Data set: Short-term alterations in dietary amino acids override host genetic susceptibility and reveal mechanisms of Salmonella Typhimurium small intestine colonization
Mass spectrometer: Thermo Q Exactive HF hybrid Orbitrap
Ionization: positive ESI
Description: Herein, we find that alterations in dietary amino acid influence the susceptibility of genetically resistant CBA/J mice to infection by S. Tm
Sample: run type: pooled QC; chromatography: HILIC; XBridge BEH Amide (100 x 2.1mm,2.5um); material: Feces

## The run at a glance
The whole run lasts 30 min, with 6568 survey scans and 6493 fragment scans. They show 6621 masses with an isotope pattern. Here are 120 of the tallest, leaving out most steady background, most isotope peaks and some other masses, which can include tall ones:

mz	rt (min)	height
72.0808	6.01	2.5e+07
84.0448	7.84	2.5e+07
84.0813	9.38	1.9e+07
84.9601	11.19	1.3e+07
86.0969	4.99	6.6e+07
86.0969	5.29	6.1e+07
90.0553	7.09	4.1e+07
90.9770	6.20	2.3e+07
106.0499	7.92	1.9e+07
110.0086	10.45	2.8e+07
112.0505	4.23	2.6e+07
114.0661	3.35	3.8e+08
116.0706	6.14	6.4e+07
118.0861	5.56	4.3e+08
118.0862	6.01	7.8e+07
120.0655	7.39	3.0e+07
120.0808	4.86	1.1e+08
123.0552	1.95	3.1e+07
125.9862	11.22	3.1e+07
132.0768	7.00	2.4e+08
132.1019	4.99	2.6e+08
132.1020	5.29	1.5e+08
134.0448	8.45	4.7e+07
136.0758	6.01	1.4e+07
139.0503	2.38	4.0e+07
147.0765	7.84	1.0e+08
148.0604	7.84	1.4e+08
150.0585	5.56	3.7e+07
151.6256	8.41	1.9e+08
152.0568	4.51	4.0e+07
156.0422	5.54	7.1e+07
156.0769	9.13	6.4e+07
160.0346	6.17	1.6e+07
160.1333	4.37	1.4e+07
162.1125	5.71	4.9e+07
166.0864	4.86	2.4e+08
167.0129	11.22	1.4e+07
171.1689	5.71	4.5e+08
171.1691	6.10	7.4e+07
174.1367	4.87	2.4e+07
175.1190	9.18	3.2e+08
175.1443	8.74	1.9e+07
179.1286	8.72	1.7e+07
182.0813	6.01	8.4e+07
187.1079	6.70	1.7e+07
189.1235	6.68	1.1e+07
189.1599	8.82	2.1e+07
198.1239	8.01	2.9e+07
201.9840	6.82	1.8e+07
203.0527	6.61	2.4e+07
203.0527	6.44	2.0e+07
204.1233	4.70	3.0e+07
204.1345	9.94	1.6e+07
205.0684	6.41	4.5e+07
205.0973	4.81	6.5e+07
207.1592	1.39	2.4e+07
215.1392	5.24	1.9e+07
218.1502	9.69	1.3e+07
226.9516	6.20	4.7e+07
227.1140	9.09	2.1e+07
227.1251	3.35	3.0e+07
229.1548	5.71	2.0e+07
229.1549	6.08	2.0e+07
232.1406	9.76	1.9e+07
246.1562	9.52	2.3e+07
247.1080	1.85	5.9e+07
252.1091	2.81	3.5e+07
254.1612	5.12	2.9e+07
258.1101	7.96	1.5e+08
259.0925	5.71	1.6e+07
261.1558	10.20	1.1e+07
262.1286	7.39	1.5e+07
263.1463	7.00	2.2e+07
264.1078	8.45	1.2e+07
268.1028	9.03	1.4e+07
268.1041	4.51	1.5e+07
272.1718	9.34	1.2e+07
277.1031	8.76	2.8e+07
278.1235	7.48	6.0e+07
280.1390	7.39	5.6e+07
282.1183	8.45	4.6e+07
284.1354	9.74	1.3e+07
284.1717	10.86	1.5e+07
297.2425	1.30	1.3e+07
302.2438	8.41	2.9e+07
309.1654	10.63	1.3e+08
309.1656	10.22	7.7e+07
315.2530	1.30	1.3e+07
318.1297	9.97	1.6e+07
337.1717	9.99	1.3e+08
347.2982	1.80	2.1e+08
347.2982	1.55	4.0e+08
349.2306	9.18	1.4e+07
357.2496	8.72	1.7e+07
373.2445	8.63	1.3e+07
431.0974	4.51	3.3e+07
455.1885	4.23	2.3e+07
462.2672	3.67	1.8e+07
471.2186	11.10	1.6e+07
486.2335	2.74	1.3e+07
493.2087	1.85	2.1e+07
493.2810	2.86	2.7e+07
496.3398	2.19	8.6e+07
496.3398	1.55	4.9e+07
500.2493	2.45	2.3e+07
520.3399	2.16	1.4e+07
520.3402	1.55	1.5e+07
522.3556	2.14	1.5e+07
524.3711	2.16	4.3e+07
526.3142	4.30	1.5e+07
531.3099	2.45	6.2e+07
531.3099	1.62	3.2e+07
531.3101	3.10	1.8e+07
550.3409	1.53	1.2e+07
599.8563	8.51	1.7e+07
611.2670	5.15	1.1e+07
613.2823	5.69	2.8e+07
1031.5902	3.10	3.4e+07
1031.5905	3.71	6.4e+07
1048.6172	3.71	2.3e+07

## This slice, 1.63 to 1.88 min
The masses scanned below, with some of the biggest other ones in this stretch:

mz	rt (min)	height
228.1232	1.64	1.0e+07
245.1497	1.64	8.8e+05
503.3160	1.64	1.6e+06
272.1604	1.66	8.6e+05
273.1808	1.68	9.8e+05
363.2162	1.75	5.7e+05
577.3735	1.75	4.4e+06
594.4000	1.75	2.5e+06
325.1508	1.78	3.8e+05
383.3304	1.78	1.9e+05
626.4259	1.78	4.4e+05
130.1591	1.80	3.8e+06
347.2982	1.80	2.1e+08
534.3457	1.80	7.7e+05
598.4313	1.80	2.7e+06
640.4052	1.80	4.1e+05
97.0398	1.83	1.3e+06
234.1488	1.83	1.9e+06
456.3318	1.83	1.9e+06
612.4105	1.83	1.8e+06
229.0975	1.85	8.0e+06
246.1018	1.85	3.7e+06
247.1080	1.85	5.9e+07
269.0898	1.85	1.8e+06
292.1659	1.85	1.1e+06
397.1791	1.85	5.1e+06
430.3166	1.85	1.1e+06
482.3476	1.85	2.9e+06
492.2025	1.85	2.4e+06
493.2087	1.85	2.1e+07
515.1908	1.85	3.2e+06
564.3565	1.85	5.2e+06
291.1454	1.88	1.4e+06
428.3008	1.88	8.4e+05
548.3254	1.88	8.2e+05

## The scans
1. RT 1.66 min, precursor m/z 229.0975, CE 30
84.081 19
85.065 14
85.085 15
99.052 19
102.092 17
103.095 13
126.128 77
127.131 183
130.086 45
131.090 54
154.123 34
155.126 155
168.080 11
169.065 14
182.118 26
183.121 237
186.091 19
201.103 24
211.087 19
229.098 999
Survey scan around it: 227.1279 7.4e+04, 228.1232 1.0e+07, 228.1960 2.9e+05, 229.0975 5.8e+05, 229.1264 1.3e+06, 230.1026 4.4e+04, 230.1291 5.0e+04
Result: Tentative composition C13H13N2O2+. This ion alone may not settle the call. The spectrum may be mixed.

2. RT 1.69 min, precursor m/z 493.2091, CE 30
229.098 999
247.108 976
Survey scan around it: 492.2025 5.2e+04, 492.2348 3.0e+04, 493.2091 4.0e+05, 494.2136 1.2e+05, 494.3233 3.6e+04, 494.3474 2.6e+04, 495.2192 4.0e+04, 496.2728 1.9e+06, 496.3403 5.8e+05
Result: Tentative composition C26H29N4O6+.
Annotated peaks:
- m/z 247.108 C13H15N2O3+
- m/z 229.098 C13H13N2O2+

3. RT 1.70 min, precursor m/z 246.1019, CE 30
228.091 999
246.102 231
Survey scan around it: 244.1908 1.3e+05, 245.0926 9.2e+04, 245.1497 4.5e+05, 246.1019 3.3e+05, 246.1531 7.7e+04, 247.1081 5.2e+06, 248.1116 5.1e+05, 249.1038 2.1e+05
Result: Losses from the precursor: H2O to 228.091. No formula scored well. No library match.

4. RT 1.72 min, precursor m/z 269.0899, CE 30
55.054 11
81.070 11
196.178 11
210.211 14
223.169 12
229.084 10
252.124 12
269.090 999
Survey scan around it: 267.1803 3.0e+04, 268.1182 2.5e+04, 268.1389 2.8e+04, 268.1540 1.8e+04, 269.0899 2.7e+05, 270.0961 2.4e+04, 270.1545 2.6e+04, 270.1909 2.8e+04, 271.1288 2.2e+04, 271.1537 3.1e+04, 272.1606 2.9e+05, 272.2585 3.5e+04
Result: Ion formula C13H14N2NaO3+; adduct and structure open. This ion alone may not settle the call.

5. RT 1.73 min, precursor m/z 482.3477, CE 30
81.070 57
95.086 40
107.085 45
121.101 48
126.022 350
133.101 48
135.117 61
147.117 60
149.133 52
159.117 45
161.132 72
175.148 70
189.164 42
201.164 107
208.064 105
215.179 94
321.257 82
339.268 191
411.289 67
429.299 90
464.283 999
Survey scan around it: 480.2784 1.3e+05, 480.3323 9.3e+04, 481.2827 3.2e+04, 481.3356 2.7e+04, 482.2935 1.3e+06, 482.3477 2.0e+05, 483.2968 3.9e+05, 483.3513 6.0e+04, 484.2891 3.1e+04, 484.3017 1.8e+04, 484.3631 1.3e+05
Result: Ion formula C27H48NO6+; adduct and structure open. This scan alone may not settle the call. Much of the strong signal is not assigned to this ion. The spectrum may be mixed.

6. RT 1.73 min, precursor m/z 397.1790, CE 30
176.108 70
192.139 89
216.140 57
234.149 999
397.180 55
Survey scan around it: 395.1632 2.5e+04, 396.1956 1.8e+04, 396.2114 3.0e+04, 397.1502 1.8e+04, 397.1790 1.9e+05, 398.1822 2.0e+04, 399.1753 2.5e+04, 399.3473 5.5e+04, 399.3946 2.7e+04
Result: Tentative composition C19H29N2O5S+. Likely class: Carboxylic acids and derivatives.
Annotated peaks:
- m/z 397.180 precursor
- m/z 234.149 C14H20NO2+
- m/z 192.139 C12H18NO+
- m/z 176.108 C11H14NO+

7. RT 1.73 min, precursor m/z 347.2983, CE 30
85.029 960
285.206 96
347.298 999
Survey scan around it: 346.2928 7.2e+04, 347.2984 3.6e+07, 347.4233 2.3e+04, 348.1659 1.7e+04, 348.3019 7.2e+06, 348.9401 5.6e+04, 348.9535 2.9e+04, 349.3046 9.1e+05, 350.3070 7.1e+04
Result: Small ions: 85.029 C4H5O2+. Formula candidates: C20H43O2S+ 0.10. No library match.

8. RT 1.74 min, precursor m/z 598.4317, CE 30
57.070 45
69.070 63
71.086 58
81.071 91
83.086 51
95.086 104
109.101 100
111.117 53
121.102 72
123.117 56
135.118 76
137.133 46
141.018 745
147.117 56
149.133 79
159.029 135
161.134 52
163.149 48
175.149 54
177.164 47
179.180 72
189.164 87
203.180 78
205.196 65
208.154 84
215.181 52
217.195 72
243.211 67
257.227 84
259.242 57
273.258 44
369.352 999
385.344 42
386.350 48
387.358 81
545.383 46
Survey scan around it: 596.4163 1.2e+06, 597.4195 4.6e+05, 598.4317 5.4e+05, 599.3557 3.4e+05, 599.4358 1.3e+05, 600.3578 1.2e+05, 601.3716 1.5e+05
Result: Tentative composition C33H60NO8+.
Annotated peaks:
- m/z 545.383 C33H53O6+ loss of 2 H2O + NH3
- m/z 369.352 C27H45+
- m/z 273.258 C20H33+
- m/z 259.242 C19H31+
- m/z 257.227 C19H29+
- m/z 243.211 C18H27+
- m/z 217.195 C16H25+
- m/z 215.181 C16H23+
- m/z 208.154 C9H22NO4+
- m/z 205.196 C15H25+
- m/z 203.180 C15H23+
- m/z 189.164 C14H21+
- m/z 179.180 C13H23+
- m/z 177.164 C13H21+
- m/z 175.149 C13H19+
- m/z 163.149 C12H19+
- m/z 161.134 C12H17+
- m/z 159.029 C6H7O5+
- m/z 149.133 C11H17+
- m/z 147.117 C11H15+
- m/z 141.018 C6H5O4+
- m/z 137.133 C10H17+
- m/z 135.118 C10H15+
- m/z 123.117 C9H15+
- m/z 121.102 C9H13+
- m/z 111.117 C8H15+
- m/z 109.101 C8H13+
- m/z 95.086 C7H11+
- m/z 83.086 C6H11+
- m/z 81.071 C6H9+
- m/z 71.086 C5H11+
- m/z 69.070 C5H9+
- m/z 57.070 C4H9+

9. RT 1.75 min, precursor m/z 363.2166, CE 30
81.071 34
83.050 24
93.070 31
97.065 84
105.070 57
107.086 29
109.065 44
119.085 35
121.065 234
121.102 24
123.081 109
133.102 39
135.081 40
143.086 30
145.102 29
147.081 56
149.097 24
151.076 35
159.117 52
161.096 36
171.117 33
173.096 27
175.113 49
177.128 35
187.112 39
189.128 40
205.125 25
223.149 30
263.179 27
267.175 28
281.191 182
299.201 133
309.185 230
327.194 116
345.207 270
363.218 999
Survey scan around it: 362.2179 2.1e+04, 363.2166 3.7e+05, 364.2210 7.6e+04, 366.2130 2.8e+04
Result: Ion C21H31O5+, likely [M+H]+ of C21H30O5; structure open. Likely class: Steroids and steroid derivatives.
Ranked candidates for C21H30O5 [M+H]+:
- Hydrocortisone, CC12CCC(=O)C=C1CCC1C2C(O)CC2(C)C1CCC2(O)C(=O)CO: 13%
- 6-Hydroxycorticosterone, CC12CCC(=O)C=C1C(O)CC1C2C(O)CC2(C)C(C(=O)CO)CCC12: 7%
- CC12CCC(=O)C=C1CCC1C2C(O)CC2(C=O)C(C(O)CO)CCC12: 6%
- CC12CCC(=O)C=C1CCC1C2C(O)CC2(C)C(C(=O)C(O)O)CCC12: 5%
- none of these: 69%
Annotated peaks:
- m/z 363.218 precursor
- m/z 345.207 C21H29O4+ loss of H2O
- m/z 309.185 C21H25O2+ loss of 3 H2O
- m/z 299.201 C20H27O2+ loss of CH2O2 + H2O
- m/z 281.191 C20H25O+
- m/z 267.175 C19H23O+
- m/z 263.179 C20H23+
- m/z 189.128 C13H17O+
- m/z 187.112 C13H15O+
- m/z 177.128 C12H17O+
- m/z 175.113 C12H15O+
- m/z 173.096 C12H13O+
- m/z 171.117 C13H15+
- m/z 161.096 C11H13O+
- m/z 159.117 C12H15+
- m/z 151.076 C9H11O2+
- m/z 149.097 C10H13O+
- m/z 147.081 C10H11O+
- m/z 145.102 C11H13+
- m/z 143.086 C11H11+
- m/z 135.081 C9H11O+
- m/z 133.102 C10H13+
- m/z 123.081 C8H11O+
- m/z 121.102 C9H13+
- m/z 121.065 C8H9O+
- m/z 119.085 C9H11+
- m/z 109.065 C7H9O+
- m/z 107.086 C8H11+
- m/z 105.070 C8H9+
- m/z 97.065 C6H9O+
- m/z 93.070 C7H9+
- m/z 83.050 C5H7O+
- m/z 81.071 C6H9+

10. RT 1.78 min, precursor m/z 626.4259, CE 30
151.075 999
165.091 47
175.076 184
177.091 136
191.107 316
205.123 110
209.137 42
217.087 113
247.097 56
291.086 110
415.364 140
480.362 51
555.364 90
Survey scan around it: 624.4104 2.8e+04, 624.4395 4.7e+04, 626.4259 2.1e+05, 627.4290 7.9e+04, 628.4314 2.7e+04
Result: Ion C34H60NO9+, likely [M+NH4]+ of C34H56O9; structure open. Likely class: Prenol lipids.
Annotated peaks:
- m/z 291.086 C15H15O6+
- m/z 247.097 C14H15O4+
- m/z 217.087 C13H13O3+
- m/z 205.123 C13H17O2+
- m/z 191.107 C12H15O2+
- m/z 177.091 C11H13O2+
- m/z 175.076 C11H11O2+
- m/z 165.091 C10H13O2+
- m/z 151.075 C9H11O2+

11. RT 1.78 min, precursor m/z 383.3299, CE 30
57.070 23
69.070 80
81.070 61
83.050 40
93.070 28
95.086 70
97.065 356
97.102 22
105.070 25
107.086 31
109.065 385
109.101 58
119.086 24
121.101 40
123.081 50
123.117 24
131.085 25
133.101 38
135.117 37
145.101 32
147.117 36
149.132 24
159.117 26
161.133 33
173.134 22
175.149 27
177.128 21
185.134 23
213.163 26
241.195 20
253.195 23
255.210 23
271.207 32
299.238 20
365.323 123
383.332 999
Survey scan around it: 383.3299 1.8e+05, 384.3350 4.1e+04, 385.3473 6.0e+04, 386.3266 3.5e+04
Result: Ion formula C27H43O+; adduct and structure open. Likely class: Steroids and steroid derivatives. Possibly formed in the source.
Annotated peaks:
- m/z 383.332 precursor
- m/z 299.238 C21H31O+ loss of C6H12
- m/z 255.210 C19H27+
- m/z 253.195 C19H25+
- m/z 241.195 C18H25+
- m/z 213.163 C16H21+
- m/z 185.134 C14H17+
- m/z 177.128 C12H17O+
- m/z 175.149 C13H19+
- m/z 173.134 C13H17+
- m/z 161.133 C12H17+
- m/z 159.117 C12H15+
- m/z 149.132 C11H17+
- m/z 147.117 C11H15+
- m/z 145.101 C11H13+
- m/z 135.117 C10H15+
- m/z 133.101 C10H13+
- m/z 131.085 C10H11+
- m/z 123.117 C9H15+
- m/z 123.081 C8H11O+
- m/z 121.101 C9H13+
- m/z 119.086 C9H11+
- m/z 109.101 C8H13+
- m/z 109.065 C7H9O+
- m/z 107.086 C8H11+
- m/z 105.070 C8H9+
- m/z 97.102 C7H13+
- m/z 97.065 C6H9O+
- m/z 95.086 C7H11+
- m/z 93.070 C7H9+
- m/z 83.050 C5H7O+
- m/z 81.070 C6H9+
- m/z 69.070 C5H9+
- m/z 57.070 C4H9+

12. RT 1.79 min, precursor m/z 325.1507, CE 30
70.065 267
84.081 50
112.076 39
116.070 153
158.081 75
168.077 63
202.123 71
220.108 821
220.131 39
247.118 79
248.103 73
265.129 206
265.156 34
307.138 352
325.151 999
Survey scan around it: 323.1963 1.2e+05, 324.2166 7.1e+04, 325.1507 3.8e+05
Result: Ion C14H21N4O5+, likely [M+H]+ of C14H20N4O5; structure open. Likely class: Carboxylic acids and derivatives.
Annotated peaks:
- m/z 325.151 precursor
- m/z 265.129 C12H17N4O3+ loss of C2H4O2
- m/z 248.103 C12H14N3O3+ loss of C2H7NO2
- m/z 247.118 C12H15N4O2+ loss of C2H6O3
- m/z 220.108 C11H14N3O2+
- m/z 202.123 C13H16NO+
- m/z 168.077 C7H10N3O2+
- m/z 158.081 C7H12NO3+
- m/z 116.070 C5H10NO2+
- m/z 112.076 C6H10NO+
- m/z 84.081 C5H10N+
- m/z 70.065 C4H8N+

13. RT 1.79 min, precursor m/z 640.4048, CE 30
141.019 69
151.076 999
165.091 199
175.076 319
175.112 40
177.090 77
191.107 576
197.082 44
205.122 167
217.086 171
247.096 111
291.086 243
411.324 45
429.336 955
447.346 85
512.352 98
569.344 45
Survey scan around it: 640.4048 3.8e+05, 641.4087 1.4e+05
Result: Tentative composition C34H58NO10+.
Ranked candidates for C34H54O10 [M+NH4]+:
- Cc1c(OC2OC(C(=O)O)C(O)C(O)C2O)cc2c(c1C)OC(C)(CCCC(C)CCCC(C)CCCC(C)C(=O)O)CC2 (in silico): 7%
- Cc1c(O)cc2c(c1C)OC(C)(CCCC(C)CCCC(C)CCCC(C)C(=O)OC1OC(C(=O)O)C(O)C(O)C1O)CC2 (in silico): 3%
- none of these: 90%
Annotated peaks:
- m/z 429.336 C28H45O3+
- m/z 291.086 C15H15O6+
- m/z 247.096 C14H15O4+
- m/z 217.086 C13H13O3+
- m/z 205.122 C13H17O2+
- m/z 197.082 C10H13O4+
- m/z 191.107 C12H15O2+
- m/z 177.090 C11H13O2+
- m/z 175.112 C12H15O+
- m/z 175.076 C11H11O2+
- m/z 165.091 C10H13O2+
- m/z 151.076 C9H11O2+
- m/z 141.019 C6H5O4+

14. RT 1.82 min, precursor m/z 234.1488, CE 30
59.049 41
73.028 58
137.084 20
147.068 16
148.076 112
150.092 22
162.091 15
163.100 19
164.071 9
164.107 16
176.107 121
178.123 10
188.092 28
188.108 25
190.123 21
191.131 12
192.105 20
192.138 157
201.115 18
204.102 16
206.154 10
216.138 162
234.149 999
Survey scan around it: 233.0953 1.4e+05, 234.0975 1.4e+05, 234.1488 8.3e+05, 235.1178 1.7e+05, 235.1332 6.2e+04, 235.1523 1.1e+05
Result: Appears at about the same time as scan 6, which has this ion among its fragments, so it may be a piece broken off in the ion source. From this scan alone: Ion formula C14H20NO2+; adduct and structure open.
Annotated peaks:
- m/z 234.149 precursor
- m/z 216.138 C14H18NO+ loss of H2O
- m/z 206.154 C13H20NO+ loss of CO
- m/z 204.102 C12H14NO2+ loss of C2H6
- m/z 201.115 C13H15NO+•
- m/z 192.138 C12H18NO+ loss of C2H2O
- m/z 190.123 C12H16NO+ loss of C2H4O
- m/z 188.108 C12H14NO+ loss of C2H6O
- m/z 178.123 C11H16NO+ loss of C3H4O
- m/z 176.107 C11H14NO+ loss of C3H6O
- m/z 164.107 C10H14NO+ loss of C4H6O
- m/z 164.071 C9H10NO2+ loss of C5H10
- m/z 163.100 C10H13NO+•
- m/z 162.091 C10H12NO+ loss of C4H8O
- m/z 150.092 C9H12NO+ loss of C5H8O
- m/z 148.076 C9H10NO+ loss of C5H10O
- m/z 137.084 C8H11NO+•
- m/z 73.028 C3H5O2+
- m/z 59.049 C3H7O+

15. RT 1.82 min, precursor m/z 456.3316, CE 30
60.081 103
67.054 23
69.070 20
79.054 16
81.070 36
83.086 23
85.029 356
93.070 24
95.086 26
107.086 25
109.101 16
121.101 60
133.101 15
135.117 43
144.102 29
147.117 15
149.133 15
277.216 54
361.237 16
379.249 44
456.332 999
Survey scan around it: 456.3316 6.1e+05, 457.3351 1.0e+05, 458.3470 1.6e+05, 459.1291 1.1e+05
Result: acylcarnitine; CAR 18:2;O2; C25H45NO6; [M+H]+. Only the carbons, unsaturation and extra oxygens of the chain are known.
Annotated peaks:
- m/z 456.332 precursor
- m/z 379.249 C22H35O5+
- m/z 361.237 C22H33O4+
- m/z 277.216 C18H29O2+
- m/z 149.133 C11H17+
- m/z 147.117 C11H15+
- m/z 144.102 C7H14NO2+
- m/z 135.117 C10H15+
- m/z 133.101 C10H13+
- m/z 121.101 C9H13+
- m/z 109.101 C8H13+
- m/z 107.086 C8H11+
- m/z 95.086 C7H11+
- m/z 93.070 C7H9+
- m/z 85.029 C4H5O2+
- m/z 83.086 C6H11+
- m/z 81.070 C6H9+
- m/z 79.054 C6H7+
- m/z 69.070 C5H9+
- m/z 67.054 C5H7+
- m/z 60.081 C3H10N+

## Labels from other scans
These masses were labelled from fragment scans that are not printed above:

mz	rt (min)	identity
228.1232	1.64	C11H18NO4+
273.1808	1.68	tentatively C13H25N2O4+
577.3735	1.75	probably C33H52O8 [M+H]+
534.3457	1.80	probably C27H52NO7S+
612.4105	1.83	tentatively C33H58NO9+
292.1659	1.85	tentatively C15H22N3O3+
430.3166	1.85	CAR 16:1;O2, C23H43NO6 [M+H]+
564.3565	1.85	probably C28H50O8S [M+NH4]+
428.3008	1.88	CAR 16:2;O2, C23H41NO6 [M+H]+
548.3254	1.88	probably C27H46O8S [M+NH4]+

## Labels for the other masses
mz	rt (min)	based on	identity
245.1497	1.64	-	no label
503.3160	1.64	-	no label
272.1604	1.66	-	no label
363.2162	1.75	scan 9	probably C21H30O5 [M+H]+
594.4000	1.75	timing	probably [M+NH4]+ of the molecule that gives 577.3735 (C33H52O8)
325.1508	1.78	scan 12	probably C14H20N4O5 [M+H]+
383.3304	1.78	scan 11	C27H43O+
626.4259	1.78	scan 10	probably C34H56O9 [M+NH4]+
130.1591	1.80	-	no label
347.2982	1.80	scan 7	no label
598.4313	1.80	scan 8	tentatively C33H60NO8+
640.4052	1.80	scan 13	tentatively C34H58NO10+
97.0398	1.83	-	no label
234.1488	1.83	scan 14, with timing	C14H20NO2+, probably an in-source fragment of the molecule that gives 397.1791 (tentatively C19H29N2O5S+)
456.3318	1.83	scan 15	CAR 18:2;O2, C25H45NO6 [M+H]+
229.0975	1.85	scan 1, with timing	C13H13N2O2+, probably an in-source fragment of the molecule that gives 493.2087 (tentatively C26H29N4O6+)
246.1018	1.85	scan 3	no label
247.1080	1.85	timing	probably [M+H]+ of the molecule that gives 269.0898 (C13H14N2O3)
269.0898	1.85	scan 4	probably C13H14N2NaO3+, which with 247.1080, 493.2087 and 515.1908 fits [M+Na]+ of C13H14N2O3
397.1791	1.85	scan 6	tentatively C19H29N2O5S+
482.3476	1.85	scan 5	probably C27H48NO6+ (the spectrum may be mixed)
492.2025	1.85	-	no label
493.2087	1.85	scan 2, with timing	probably [2M+H]+ of the molecule that gives 269.0898 (C13H14N2O3)
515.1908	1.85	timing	probably [2M+Na]+ of the molecule that gives 269.0898 (C13H14N2O3)
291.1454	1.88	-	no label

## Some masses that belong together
- At 1.75 min, 2 masses probably come from one molecule, C33H52O8: 577.3735 [M+H]+ and 594.4000 [M+NH4]+.
- At 1.85 min, 4 masses probably come from one molecule, C13H14N2O3: 269.0898 [M+Na]+, 247.1080 [M+H]+, 493.2087 [2M+H]+ and 515.1908 [2M+Na]+.